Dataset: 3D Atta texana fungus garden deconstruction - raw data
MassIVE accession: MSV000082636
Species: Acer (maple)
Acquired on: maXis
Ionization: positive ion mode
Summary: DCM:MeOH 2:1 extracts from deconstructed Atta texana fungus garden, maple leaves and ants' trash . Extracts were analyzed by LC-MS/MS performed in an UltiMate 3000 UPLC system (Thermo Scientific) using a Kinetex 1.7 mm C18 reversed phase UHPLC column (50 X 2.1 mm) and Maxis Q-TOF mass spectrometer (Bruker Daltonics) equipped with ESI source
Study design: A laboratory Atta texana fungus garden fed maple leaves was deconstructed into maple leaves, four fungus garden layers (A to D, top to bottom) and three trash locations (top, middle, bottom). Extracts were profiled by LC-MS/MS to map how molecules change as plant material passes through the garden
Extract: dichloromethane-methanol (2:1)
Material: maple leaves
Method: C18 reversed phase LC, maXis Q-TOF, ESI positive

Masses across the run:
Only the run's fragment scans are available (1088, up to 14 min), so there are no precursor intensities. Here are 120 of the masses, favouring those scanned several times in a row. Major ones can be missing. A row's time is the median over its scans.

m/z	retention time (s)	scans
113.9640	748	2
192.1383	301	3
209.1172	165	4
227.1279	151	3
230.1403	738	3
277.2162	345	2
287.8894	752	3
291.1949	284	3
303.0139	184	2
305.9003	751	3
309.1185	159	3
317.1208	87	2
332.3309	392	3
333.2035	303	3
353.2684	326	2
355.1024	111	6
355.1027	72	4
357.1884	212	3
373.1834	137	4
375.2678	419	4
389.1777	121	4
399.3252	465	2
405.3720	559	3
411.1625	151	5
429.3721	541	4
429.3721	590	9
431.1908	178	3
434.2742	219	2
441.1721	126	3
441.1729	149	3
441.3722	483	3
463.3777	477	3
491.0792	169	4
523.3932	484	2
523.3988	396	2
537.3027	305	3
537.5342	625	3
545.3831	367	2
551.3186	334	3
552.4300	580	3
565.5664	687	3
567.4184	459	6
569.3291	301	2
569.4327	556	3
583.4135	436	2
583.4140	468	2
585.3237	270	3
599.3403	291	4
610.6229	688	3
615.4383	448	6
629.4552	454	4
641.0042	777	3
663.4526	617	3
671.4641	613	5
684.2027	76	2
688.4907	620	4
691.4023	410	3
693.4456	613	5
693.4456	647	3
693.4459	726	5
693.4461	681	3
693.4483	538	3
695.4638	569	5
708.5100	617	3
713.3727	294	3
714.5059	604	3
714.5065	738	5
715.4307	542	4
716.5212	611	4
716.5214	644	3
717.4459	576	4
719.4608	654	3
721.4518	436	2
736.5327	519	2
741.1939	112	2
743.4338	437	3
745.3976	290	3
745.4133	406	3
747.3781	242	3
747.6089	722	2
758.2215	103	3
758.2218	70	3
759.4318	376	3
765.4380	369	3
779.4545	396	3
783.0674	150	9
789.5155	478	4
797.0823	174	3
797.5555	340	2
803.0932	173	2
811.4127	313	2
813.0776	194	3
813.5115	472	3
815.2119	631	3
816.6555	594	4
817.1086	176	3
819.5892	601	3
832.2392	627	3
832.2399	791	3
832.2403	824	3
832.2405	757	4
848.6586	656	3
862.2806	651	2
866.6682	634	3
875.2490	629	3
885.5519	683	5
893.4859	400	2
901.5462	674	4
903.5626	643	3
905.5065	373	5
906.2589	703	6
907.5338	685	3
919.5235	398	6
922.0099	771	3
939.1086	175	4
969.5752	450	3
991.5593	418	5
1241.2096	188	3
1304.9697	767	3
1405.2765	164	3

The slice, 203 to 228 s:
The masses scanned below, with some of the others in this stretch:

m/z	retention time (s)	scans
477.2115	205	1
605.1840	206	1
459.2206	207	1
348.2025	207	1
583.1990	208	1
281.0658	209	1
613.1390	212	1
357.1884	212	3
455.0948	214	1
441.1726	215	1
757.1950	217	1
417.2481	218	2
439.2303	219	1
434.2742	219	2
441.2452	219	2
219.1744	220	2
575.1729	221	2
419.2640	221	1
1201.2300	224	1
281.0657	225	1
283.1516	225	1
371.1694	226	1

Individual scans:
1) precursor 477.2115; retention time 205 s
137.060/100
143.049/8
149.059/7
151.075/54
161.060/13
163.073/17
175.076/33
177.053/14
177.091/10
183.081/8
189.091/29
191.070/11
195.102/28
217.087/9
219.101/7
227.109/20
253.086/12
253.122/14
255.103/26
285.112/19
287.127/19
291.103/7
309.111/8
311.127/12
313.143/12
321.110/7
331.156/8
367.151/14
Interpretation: C25H33O9+; most likely C25H32O9 as [M+H]+. No structure assigned.
Peaks: 331.156: C19H23O5+ (C6H10O4 lost); 313.143: C19H21O4+ (C6H12O5 lost); 311.127: C19H19O4+ (C6H14O5 lost); 287.127: C17H19O4+ (C8H14O5 lost); 285.112: C17H17O4+ (C8H16O5 lost); 253.122: C17H17O2+; 253.086: C16H13O3+; 219.101: C13H15O3+; 217.087: C13H13O3+; 195.102: C11H15O3+; 191.070: C11H11O3+; 189.091: C12H13O2+; 183.081: C13H11O+; 177.091: C11H13O2+; 175.076: C11H11O2+; 161.060: C10H9O2+; 151.075: C9H11O2+; 149.059: C9H9O2+; 143.049: C10H7O+; 137.060: C8H9O2+

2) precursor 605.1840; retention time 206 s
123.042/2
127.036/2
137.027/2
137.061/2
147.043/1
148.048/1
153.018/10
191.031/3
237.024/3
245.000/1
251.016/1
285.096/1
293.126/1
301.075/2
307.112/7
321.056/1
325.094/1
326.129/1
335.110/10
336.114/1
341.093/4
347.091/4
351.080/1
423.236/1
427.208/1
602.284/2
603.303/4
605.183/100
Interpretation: Ion formula C27H34NaO14+; adduct and structure open.
Peaks: 605.183: C27H34NaO14+ (precursor); 427.208: C23H32NaO6+ (C4H2O8 lost); 347.091: C19H16NaO5+; 335.110: C15H20NaO7+; 307.112: C23H15O+; 251.016: C9H8NaO7+; 237.024: C7H9O9+; 153.018: C7H5O4+; 137.061: C8H9O2+; 127.036: C4H8NaO3+; 123.042: C5H8NaO2+

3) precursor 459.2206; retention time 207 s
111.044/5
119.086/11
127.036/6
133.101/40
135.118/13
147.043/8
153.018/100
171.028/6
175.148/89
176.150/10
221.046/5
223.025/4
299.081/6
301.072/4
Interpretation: Low-mass fragments fit 133.101 C10H13+, 119.086 C9H11+. No confident formula. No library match.

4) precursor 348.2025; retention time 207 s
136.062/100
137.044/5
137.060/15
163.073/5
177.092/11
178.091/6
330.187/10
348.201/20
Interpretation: No confident formula. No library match.

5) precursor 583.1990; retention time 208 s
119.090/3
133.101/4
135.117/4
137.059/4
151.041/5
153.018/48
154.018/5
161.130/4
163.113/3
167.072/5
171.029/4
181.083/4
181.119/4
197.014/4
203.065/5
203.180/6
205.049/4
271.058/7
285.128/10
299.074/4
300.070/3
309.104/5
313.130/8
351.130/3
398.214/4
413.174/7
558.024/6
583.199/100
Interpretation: Low-mass fragments fit 171.029 C7H7O5+, 135.117 C10H15+, 133.101 C10H13+. No confident formula. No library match.

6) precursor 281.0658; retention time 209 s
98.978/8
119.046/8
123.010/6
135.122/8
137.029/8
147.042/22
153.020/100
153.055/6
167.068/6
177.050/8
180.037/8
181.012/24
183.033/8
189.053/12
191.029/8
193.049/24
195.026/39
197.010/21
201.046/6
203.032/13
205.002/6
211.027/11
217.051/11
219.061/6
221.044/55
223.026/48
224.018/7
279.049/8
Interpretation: Ion formula probably C13H13O7+.

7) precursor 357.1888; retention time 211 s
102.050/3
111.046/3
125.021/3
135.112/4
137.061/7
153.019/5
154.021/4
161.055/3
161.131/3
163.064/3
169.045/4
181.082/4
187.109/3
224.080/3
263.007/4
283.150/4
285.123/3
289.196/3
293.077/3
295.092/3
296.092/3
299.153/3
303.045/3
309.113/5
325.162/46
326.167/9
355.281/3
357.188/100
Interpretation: Mass differences fit CH4O to 325.162. Low-mass fragments fit 137.061 C8H9O2+. No confident formula. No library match.

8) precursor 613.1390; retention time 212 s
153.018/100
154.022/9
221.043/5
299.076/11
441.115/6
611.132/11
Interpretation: C26H29O17+; most likely C26H28O17 as [M+H]+. No structure assigned.
Peaks: 299.076: C13H15O8+; 153.018: C7H5O4+

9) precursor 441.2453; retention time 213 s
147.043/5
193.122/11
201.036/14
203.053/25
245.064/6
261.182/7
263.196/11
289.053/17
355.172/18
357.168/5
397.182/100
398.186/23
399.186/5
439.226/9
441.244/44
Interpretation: Ion formula probably C21H38NaO8+.
Peaks: 441.244: C21H38NaO8+ (precursor); 397.182: C18H30NaO8+ (C3H8 lost); 355.172: C16H28NaO7+ (C5H10O lost); 261.182: C15H26NaO2+ (C6H12O6 lost); 245.064: C8H14NaO7+ (C13H24O lost); 203.053: C6H12NaO6+; 201.036: C6H10NaO6+; 193.122: C12H17O2+; 147.043: C7H8NaO2+

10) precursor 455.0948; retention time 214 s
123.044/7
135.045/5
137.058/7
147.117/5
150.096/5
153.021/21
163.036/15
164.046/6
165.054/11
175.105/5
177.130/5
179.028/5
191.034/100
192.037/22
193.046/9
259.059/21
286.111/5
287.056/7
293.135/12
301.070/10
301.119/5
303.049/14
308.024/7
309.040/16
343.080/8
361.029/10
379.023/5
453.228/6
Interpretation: Ion formula probably C21H20NaO10+.
Peaks: 343.080: C16H16NaO7+ (C5H4O3 lost); 309.040: C17H9O6+; 301.070: C16H13O6+ (C5H7NaO4 lost); 287.056: C15H11O6+ (C6H9NaO4 lost); 193.046: C8H10NaO4+; 191.034: C10H7O4+; 165.054: C9H9O3+; 163.036: C7H8NaO3+; 147.117: C11H15+; 137.058: C6H10NaO2+; 135.045: C8H7O2+; 123.044: C7H7O2+

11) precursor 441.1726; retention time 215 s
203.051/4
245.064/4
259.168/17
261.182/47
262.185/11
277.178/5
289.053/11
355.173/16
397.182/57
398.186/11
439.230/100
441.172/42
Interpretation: Ion formula probably C19H30NaO10+.
Peaks: 441.172: C19H30NaO10+ (precursor); 397.182: C18H30NaO8+ (CO2 lost); 355.173: C16H28NaO7+ (C3H2O3 lost); 289.053: C9H14NaO9+ (C10H16O lost); 277.178: C15H26NaO3+ (C4H4O7 lost); 261.182: C15H26NaO2+ (C4H4O8 lost); 259.168: C15H24NaO2+ (C4H6O8 lost); 245.064: C8H14NaO7+ (C11H16O3 lost)

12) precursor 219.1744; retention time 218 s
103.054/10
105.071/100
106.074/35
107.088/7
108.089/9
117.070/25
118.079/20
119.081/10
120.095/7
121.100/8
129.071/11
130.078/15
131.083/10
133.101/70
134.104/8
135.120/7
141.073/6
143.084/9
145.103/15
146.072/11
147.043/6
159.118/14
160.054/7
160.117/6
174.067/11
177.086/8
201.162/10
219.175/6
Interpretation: Ion formula probably C15H23O+. Possibly formed in the source.
Peaks: 219.175: C15H23O+ (precursor); 133.101: C10H13+ (C5H10O lost); 130.078: C10H10+•; 117.070: C9H9+ (C6H14O lost); 105.071: C8H9+ (C7H14O lost); 103.054: C8H7+ (C7H16O lost)

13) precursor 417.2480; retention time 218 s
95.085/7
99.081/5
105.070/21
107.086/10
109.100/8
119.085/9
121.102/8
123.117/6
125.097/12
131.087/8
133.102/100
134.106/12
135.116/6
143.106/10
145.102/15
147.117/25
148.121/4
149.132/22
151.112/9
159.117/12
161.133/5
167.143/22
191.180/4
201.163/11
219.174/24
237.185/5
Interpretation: C21H37O8+; most likely C21H36O8 as [M+H]+. No structure assigned.
Peaks: 237.185: C15H25O2+ (C6H12O6 lost); 219.174: C15H23O+ (C6H14O7 lost); 191.180: C14H23+; 167.143: C11H19O+; 161.133: C12H17+; 159.117: C12H15+; 151.112: C10H15O+; 149.132: C11H17+; 147.117: C11H15+; 145.102: C11H13+; 143.106: C8H15O2+; 135.116: C10H15+; 133.102: C10H13+; 123.117: C9H15+; 121.102: C9H13+; 119.085: C9H11+; 109.100: C8H13+; 107.086: C8H11+; 105.070: C8H9+; 99.081: C6H11O+; 95.085: C7H11+

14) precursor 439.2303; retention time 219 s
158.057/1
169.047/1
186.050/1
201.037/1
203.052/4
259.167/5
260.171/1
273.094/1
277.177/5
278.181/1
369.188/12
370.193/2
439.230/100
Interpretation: Elutes with scan 13, and the two masses fit one molecule, C21H36O8, as [M+H]+ there and [M+Na]+ here. So this ion is probably C21H36NaO8+.
Peaks: 439.230: C21H36NaO8+ (precursor); 369.188: C17H30NaO7+ (C4H6O lost); 277.177: C15H26NaO3+ (C6H10O5 lost); 273.094: C10H18NaO7+ (C11H18O lost); 259.167: C15H24NaO2+ (C6H12O6 lost); 203.052: C6H12NaO6+; 201.037: C6H10NaO6+; 169.047: C6H10NaO4+

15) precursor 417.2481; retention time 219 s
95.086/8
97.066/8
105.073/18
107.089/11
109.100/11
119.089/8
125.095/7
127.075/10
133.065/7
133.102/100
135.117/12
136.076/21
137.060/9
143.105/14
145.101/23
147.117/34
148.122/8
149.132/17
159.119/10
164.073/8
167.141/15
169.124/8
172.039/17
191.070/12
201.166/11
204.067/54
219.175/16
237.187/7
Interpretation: C21H37O8+; most likely C21H36O8 as [M+H]+. No structure assigned.
Peaks: 219.175: C15H23O+ (C6H14O7 lost); 191.070: C11H11O3+; 149.132: C11H17+; 147.117: C11H15+; 145.101: C11H13+; 137.060: C8H9O2+; 135.117: C10H15+; 133.102: C10H13+; 133.065: C9H9O+; 127.075: C7H11O2+; 97.066: C6H9O+; 95.086: C7H11+

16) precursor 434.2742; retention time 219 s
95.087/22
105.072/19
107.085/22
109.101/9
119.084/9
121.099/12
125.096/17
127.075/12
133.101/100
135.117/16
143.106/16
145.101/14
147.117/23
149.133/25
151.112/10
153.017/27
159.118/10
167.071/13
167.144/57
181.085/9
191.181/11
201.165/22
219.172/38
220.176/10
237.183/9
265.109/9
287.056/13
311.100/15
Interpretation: Comes out with scan 13, and the two masses fit one molecule, C21H36O8, as [M+H]+ there and [M+NH4]+ here. So this ion is probably C21H40NO8+.
Peaks: 201.165: C15H21+; 167.144: C11H19O+; 167.071: C9H11O3+; 151.112: C10H15O+; 149.133: C11H17+; 147.117: C11H15+; 145.101: C11H13+; 135.117: C10H15+; 133.101: C10H13+; 127.075: C7H11O2+; 125.096: C8H13O+; 109.101: C8H13+; 107.085: C8H11+

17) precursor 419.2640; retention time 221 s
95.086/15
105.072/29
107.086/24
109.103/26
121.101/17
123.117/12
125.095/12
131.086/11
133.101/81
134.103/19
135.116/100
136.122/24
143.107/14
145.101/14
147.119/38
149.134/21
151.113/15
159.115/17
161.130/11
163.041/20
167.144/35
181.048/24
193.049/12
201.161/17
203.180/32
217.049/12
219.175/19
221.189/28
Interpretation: C21H39O8+; most likely C21H38O8 as [M+H]+. No structure assigned.
Peaks: 221.189: C15H25O+ (C6H14O7 lost); 219.175: C15H23O+; 203.180: C15H23+; 193.049: C10H9O4+; 167.144: C11H19O+; 149.134: C11H17+; 145.101: C11H13+; 143.107: C8H15O2+; 135.116: C10H15+; 133.101: C10H13+; 131.086: C10H11+; 125.095: C8H13O+; 123.117: C9H15+; 121.101: C9H13+; 107.086: C8H11+; 95.086: C7H11+

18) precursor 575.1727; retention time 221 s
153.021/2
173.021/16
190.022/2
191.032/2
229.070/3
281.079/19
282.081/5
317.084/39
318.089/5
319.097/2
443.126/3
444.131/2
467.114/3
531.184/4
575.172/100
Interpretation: C26H32NaO13+; most likely C26H32O13 as [M+Na]+. No structure assigned.
Peaks: 575.172: C26H32NaO13+ (precursor); 531.184: C25H32NaO11+ (CO2 lost); 467.114: C19H24NaO12+ (C7H8O lost); 317.084: C11H18NaO9+; 281.079: C15H14NaO4+; 229.070: C10H13O6+; 191.032: C8H8NaO4+; 173.021: C8H6NaO3+

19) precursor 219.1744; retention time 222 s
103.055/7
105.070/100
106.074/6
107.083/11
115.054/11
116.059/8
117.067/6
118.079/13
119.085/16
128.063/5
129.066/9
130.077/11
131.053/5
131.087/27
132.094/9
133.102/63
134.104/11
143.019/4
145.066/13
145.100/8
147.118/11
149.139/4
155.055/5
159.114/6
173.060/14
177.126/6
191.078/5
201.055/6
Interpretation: Ion formula probably C15H23O+. Possibly formed in the source.
Peaks: 147.118: C11H15+ (C4H8O lost); 133.102: C10H13+ (C5H10O lost); 130.077: C10H10+•; 119.085: C9H11+ (C6H12O lost); 115.054: C9H7+; 105.070: C8H9+ (C7H14O lost); 103.055: C8H7+ (C7H16O lost)

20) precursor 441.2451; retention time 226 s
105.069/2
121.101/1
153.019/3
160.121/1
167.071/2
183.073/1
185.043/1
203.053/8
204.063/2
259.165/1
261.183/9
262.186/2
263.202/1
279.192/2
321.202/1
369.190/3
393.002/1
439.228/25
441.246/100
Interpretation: Comes out with scan 17, and the two masses fit one molecule, C21H38O8, as [M+H]+ there and [M+Na]+ here. That would make the ion C21H38NaO8+.

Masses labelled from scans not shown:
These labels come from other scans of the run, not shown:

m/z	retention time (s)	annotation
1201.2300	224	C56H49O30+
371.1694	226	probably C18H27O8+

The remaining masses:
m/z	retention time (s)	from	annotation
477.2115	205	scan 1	probably C25H32O9 [M+H]+
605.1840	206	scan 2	C27H34NaO14+
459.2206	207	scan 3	no label
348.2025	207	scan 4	no label
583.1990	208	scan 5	no label
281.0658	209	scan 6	tentatively C13H13O7+
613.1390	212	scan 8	probably C26H28O17 [M+H]+
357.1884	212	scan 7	no label
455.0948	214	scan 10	tentatively C21H20NaO10+
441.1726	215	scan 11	tentatively C19H30NaO10+
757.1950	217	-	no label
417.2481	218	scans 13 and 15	probably C21H36O8 [M+H]+
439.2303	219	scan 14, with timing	probably [M+Na]+ of the molecule that gives 417.2481 (C21H36O8)
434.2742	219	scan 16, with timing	probably [M+NH4]+ of the molecule that gives 417.2481 (C21H36O8)
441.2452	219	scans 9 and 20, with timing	probably [M+Na]+ of the molecule that gives 419.2640 (C21H38O8)
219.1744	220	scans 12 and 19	tentatively C15H23O+
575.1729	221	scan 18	probably C26H32O13 [M+Na]+
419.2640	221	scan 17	probably C21H38O8 [M+H]+
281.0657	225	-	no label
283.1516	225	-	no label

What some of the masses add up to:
- At 218 s, 3 masses probably come from one molecule, C21H36O8: 417.2481 [M+H]+, 439.2303 [M+Na]+ and 434.2742 [M+NH4]+.
- At 221 s, 2 masses probably come from one molecule, C21H38O8: 419.2640 [M+H]+ and 441.2452 [M+Na]+.